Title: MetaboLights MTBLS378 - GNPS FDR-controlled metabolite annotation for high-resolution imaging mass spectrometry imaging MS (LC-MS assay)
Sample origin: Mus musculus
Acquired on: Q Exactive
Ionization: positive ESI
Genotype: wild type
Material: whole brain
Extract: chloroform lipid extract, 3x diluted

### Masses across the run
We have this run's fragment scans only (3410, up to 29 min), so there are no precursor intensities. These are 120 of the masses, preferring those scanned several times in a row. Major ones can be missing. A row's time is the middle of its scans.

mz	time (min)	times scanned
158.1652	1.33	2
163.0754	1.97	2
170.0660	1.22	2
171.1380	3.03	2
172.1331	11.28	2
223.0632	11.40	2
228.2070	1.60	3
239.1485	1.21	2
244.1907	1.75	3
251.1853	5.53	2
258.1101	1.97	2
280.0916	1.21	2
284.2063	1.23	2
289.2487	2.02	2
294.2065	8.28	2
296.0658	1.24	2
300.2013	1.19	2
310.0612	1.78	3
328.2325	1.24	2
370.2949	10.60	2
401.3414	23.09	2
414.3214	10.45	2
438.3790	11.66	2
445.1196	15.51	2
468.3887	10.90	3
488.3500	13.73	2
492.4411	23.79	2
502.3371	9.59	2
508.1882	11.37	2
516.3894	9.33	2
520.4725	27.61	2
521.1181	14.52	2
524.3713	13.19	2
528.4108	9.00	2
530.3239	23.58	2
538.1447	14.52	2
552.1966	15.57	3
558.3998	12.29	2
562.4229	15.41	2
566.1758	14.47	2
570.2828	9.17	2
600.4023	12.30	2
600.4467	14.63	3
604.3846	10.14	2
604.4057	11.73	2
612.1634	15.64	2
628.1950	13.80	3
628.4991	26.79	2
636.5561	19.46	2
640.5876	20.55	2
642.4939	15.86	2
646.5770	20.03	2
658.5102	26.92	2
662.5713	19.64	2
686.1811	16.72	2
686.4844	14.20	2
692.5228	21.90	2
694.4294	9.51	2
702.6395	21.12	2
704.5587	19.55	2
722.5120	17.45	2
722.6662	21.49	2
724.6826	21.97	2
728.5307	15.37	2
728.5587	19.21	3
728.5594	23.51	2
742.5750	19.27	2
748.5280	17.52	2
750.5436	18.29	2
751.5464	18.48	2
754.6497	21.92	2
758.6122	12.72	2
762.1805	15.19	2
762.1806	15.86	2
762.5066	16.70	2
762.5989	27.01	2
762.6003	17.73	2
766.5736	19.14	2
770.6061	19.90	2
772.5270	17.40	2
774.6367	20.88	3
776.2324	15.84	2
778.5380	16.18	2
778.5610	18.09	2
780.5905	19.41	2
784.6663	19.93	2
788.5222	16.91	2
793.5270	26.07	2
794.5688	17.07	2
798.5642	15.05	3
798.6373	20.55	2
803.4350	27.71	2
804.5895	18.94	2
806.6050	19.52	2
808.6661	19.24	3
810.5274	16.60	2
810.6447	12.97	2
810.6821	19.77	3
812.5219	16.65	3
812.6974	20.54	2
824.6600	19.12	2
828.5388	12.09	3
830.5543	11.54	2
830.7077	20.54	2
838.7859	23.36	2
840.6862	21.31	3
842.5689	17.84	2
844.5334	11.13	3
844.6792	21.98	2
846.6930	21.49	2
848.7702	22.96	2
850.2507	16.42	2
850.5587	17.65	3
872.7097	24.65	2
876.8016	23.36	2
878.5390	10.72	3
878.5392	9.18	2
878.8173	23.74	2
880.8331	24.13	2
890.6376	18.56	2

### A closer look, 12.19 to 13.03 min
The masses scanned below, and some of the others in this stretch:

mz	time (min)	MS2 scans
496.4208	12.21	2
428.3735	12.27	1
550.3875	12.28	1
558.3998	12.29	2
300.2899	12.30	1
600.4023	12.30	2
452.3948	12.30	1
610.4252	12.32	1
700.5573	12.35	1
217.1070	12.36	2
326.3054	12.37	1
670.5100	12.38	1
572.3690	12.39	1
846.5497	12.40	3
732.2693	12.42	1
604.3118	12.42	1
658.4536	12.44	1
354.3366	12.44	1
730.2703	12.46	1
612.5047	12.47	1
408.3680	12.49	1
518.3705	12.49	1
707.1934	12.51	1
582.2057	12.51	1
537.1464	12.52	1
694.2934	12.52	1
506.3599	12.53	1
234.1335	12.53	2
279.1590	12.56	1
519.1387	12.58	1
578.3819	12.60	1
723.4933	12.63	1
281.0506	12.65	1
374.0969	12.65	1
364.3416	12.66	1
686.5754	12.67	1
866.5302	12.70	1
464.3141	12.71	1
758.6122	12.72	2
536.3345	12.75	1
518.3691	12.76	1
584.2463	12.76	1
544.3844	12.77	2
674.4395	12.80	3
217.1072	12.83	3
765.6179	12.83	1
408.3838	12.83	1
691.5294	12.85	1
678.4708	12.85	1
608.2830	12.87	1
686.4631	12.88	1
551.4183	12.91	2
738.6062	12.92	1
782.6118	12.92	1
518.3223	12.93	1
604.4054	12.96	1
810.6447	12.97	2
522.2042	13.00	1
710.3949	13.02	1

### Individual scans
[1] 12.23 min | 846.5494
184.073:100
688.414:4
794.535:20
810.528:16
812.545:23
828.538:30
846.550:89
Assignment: Precursor loses H2O to 828.538, 2 H2O to 810.528. No formula scored well. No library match.

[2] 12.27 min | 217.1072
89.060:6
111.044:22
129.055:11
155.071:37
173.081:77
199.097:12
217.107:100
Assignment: Composition C10H17O5+; not identified further. (p = 0.93).
Peaks:
89.060: C4H9O2+
111.044: C6H7O2+
129.055: C6H9O3+ (C4H8O2 lost)
155.071: C8H11O3+ (C2H6O2 lost)
173.081: C8H13O4+ (C2H4O lost)
199.097: C10H15O4+ (H2O lost)
217.107: C10H17O5+ (precursor)

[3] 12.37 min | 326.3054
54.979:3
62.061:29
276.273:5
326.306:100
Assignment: Probably NAE 18:1, C20H39NO2, as [M+H]+. (p = 0.82).
Peaks:
62.061: C2H8NO+
326.306: C20H40NO2+ (precursor)

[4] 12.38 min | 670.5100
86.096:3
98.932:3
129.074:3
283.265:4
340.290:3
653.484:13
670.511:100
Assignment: Ion C34H72NO11+, likely [M+NH4]+ of C34H68O11; structure open. A better scan would help confirm this. (p = 0.91).
Structure candidates for C34H68O11 [M+NH4]+, most likely first:
CCCCCCCCCCCCCCCC(=O)OCCOCCOCCOCCOCCOCCOCCOCCOCCO 0.46
other 0.54
Peaks:
283.265: C18H35O2+
653.484: C34H69O11+ (NH3 lost)
670.511: C34H72NO11+ (precursor)

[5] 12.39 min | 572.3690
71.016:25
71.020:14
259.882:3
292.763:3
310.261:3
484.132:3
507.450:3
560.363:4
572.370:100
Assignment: Composition C28H56NNaO7P+; not identified further. A better scan would help confirm this.

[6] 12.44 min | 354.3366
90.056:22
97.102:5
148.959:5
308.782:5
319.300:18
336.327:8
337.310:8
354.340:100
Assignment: Composition C22H44NO2+; not identified further. (p = 1.00).
Peaks:
90.056: C3H8NO2+
97.102: C7H13+
319.300: C22H39O+ (H2O + NH3 lost)
336.327: C22H42NO+ (H2O lost)
337.310: C22H41O2+ (NH3 lost)
354.340: C22H44NO2+ (precursor)

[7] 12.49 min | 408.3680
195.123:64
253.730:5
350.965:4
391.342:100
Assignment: Ion C22H50NO5+, likely [M+NH4]+ of C22H46O5; structure open. (p = 0.91). Likely class: Organooxygen compounds. A better scan would help confirm this.
Structure candidates for C22H46O5 [M+NH4]+, most likely first:
2-[2-[2-(2-tetradecoxyethoxy)ethoxy]ethoxy]ethanol, CCCCCCCCCCCCCCOCCOCCOCCOCCO 0.45
other 0.55
Peaks:
195.123: C8H19O5+
391.342: C22H47O5+ (NH3 lost)

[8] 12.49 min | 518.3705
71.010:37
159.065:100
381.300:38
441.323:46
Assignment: [M+NH4]+ of C27H48O8; a weak lead is 2,3-diacetyloxypropyl 12-acetyloxyoctadecanoate, CCCCCCC(CCCCCCCCCCC(=O)OCC(COC(C)=O)OC(C)=O)OC(C)=O or something close to it. (p = 0.52).
Structure candidates for C27H48O8 [M+NH4]+, most likely first:
2,3-diacetyloxypropyl 12-acetyloxyoctadecanoate, CCCCCCC(CCCCCCCCCCC(=O)OCC(COC(C)=O)OC(C)=O)OC(C)=O 0.39
1,3-diacetyloxypropan-2-yl 12-acetyloxyoctadecanoate, CCCCCCC(CCCCCCCCCCC(=O)OC(COC(C)=O)COC(C)=O)OC(C)=O 0.07
2,3-diacetyloxypropyl 10-acetyloxyoctadecanoate, CCCCCCCCC(CCCCCCCCC(=O)OCC(COC(C)=O)OC(C)=O)OC(C)=O 0.04
other 0.50
Peaks:
159.065: C7H11O4+
381.300: C23H41O4+
441.323: C25H45O6+ (C2H7NO2 lost)

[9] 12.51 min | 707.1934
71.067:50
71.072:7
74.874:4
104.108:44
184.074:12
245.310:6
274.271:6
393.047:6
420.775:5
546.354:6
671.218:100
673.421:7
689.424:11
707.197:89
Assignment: Precursor loses HCl to 671.218. Low-mass fragments fit 104.108 C5H14NO+. No formula scored well. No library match.

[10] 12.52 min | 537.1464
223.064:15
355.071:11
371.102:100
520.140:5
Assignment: Reads as siloxane background ion. A better scan would help confirm this. (p = 0.93)

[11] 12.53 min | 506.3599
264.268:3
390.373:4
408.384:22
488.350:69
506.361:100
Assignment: Ion C26H53NO6P+, likely [M+H]+ of C26H52NO6P; structure open. (p = 0.84).
Peaks:
264.268: C18H34N+
408.384: C26H50NO2+ (H3PO4 lost)
488.350: C26H51NO5P+ (H2O lost)
506.361: C26H53NO6P+ (precursor)

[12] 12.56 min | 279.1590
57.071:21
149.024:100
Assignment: Ion C16H23O4+, likely [M+H]+ of C16H22O4; structure open. (p = 0.93).
Peaks:
57.071: C4H9+
149.024: C8H5O3+

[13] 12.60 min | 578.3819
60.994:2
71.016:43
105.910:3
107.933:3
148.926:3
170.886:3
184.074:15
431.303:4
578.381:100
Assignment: Composition C29H57NO8P+; not identified further. A better scan would help confirm this.

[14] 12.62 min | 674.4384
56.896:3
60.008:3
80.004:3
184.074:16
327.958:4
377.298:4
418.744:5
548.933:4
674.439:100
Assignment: Tentatively the lipid PS O-29:3 (C35H64NO9P, [M+H]+). (p = 0.63).
Peaks:
60.008: CH2NO2+
184.074: C5H15NO4P+
674.439: C35H65NO9P+ (precursor)

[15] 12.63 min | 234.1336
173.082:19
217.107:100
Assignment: Lactone G (AA-DEG), O=C1CCCCC(=O)OCCOCCO1 or a close isomer (C10H16O5, [M+NH4]+). (p = 0.94).
Structure candidates for C10H16O5 [M+NH4]+, most likely first:
Lactone G (AA-DEG), O=C1CCCCC(=O)OCCOCCO1 0.46
other 0.54
Peaks:
173.082: C8H13O4+ (C2H7NO lost)
217.107: C10H17O5+ (NH3 lost)

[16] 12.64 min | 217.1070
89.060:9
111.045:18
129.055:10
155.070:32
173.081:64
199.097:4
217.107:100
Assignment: Composition C10H17O5+; not identified further. (p = 0.93).
Peaks:
89.060: C4H9O2+
111.045: C6H7O2+
129.055: C6H9O3+ (C4H8O2 lost)
155.070: C8H11O3+ (C2H6O2 lost)
173.081: C8H13O4+ (C2H4O lost)
199.097: C10H15O4+ (H2O lost)
217.107: C10H17O5+ (precursor)

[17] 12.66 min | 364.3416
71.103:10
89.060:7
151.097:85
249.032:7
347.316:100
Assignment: Likely 2-[2-(2-tetradecoxyethoxy)ethoxy]ethanol, CCCCCCCCCCCCCCOCCOCCOCCO or a close isomer (C20H42O4, [M+NH4]+). (p = 0.70). Likely class: Organooxygen compounds.
Peaks:
151.097: C6H15O4+
347.316: C20H43O4+ (NH3 lost)

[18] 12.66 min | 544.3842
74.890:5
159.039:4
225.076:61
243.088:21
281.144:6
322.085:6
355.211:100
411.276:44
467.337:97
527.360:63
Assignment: Precursor loses NH3 to 527.360. Formula candidates: C29H54NO8+ 0.80. Top candidate: [M+NH4]+ of C29H50O8. Under C29H54NO8+: assigned product ions: 527.360 C29H51O8+, 467.337 C27H47O6+, 411.276 C23H39O6+, 355.211 C19H31O6+, 243.088 C11H15O6+, 225.076 C11H13O5+. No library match.

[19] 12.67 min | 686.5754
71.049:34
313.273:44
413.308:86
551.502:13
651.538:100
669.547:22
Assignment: The fragments point to diacylglycerol: DG 16:0_24:6, C43H72O5, [M+NH4]+.
Peaks:
71.049: C4H7O+
313.273: C19H37O3+
413.308: C27H41O3+
551.502: C35H67O4+
651.538: C43H71O4+ (H2O + NH3 lost)
669.547: C43H73O5+ (NH3 lost)

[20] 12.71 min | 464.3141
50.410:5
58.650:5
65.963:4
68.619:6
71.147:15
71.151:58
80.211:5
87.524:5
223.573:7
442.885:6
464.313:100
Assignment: Composition C23H47NO6P+; not identified further. A better scan would help confirm this.

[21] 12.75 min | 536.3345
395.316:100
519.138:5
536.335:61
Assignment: Tentative composition C26H51NO8P+. (p = 0.87).
Peaks:
395.316: C24H43O4+
536.335: C26H51NO8P+ (precursor)

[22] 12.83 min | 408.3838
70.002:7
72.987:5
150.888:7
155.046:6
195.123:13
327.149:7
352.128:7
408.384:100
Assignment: Composition C26H50NO2+; not identified further. A better scan would help confirm this.

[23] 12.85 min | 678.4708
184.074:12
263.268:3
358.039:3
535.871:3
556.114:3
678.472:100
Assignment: Tentative composition C35H69NO9P+. (p = 0.57).
Peaks:
184.074: C5H15NO4P+
678.472: C35H69NO9P+ (precursor)

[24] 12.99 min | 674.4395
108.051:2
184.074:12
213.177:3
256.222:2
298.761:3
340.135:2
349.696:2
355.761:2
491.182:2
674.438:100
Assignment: Probably PS O-29:3, C35H64NO9P, as [M+H]+.

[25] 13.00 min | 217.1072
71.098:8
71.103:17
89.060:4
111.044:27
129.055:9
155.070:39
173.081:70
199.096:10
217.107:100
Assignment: Tentatively Lactone G (AA-DEG), O=C1CCCCC(=O)OCCOCCO1 (C10H16O5, [M+H]+). A better scan would help confirm this. (p = 0.58).
Structure candidates for C10H16O5 [M+H]+, most likely first:
Lactone G (AA-DEG), O=C1CCCCC(=O)OCCOCCO1 0.58
other 0.42
Peaks:
89.060: C4H9O2+
111.044: C6H7O2+
129.055: C6H9O3+ (C4H8O2 lost)
155.070: C8H11O3+ (C2H6O2 lost)
173.081: C8H13O4+ (C2H4O lost)
199.096: C10H15O4+ (H2O lost)
217.107: C10H17O5+ (precursor)

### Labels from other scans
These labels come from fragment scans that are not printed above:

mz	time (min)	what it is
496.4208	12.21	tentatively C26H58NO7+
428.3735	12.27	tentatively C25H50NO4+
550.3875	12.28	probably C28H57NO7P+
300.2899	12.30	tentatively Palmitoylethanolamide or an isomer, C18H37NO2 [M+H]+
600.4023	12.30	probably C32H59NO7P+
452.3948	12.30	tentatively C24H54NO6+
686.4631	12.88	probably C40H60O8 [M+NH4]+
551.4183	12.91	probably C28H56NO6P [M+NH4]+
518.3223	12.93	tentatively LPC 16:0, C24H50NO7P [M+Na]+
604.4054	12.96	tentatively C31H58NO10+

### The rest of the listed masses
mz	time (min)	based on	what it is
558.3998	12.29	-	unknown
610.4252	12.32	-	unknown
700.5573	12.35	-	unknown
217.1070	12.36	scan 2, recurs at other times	C10H17O5+ (perhaps background, or a peak's tail)
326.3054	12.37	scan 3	likely NAE 18:1, C20H39NO2 [M+H]+
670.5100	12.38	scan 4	probably C34H68O11 [M+NH4]+
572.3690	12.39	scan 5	probably C28H56NNaO7P+
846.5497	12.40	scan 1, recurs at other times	unknown (perhaps background, or a peak's tail)
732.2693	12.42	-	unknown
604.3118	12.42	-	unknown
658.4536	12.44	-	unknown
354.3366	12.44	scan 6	C22H44NO2+
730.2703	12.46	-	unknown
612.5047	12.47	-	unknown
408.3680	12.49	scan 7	probably C22H46O5 [M+NH4]+
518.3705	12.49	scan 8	tentatively 2,3-diacetyloxypropyl 12-acetyloxyoctadecanoate or an isomer, C27H48O8 [M+NH4]+
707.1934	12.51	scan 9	unknown
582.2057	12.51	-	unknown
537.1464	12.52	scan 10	probably a siloxane background ion
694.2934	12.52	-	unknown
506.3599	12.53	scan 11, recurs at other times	probably C26H52NO6P [M+H]+ (perhaps background, or a peak's tail)
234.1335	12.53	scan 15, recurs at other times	Lactone G (AA-DEG) or an isomer, C10H16O5 [M+NH4]+, usually a lab contaminant (perhaps background, or a peak's tail)
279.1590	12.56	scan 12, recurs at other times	probably C16H22O4 [M+H]+ (perhaps background, or a peak's tail)
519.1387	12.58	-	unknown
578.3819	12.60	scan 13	probably C29H57NO8P+
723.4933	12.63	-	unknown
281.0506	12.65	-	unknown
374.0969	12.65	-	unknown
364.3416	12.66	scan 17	likely 2-[2-(2-tetradecoxyethoxy)ethoxy]ethanol or an isomer, C20H42O4 [M+NH4]+, usually a lab contaminant
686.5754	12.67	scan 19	DG 16:0_24:6, C43H72O5 [M+NH4]+
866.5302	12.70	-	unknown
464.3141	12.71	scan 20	probably C23H47NO6P+
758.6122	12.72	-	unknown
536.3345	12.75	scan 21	tentatively C26H51NO8P+
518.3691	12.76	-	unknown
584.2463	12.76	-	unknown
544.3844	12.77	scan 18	unknown
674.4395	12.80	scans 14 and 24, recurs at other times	likely PS O-29:3, C35H64NO9P [M+H]+ (perhaps background, or a peak's tail)
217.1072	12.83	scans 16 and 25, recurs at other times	tentatively Lactone G (AA-DEG), C10H16O5 [M+H]+, usually a lab contaminant (perhaps background, or a peak's tail)
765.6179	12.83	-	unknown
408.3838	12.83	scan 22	probably C26H50NO2+
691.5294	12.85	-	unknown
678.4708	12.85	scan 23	tentatively C35H69NO9P+
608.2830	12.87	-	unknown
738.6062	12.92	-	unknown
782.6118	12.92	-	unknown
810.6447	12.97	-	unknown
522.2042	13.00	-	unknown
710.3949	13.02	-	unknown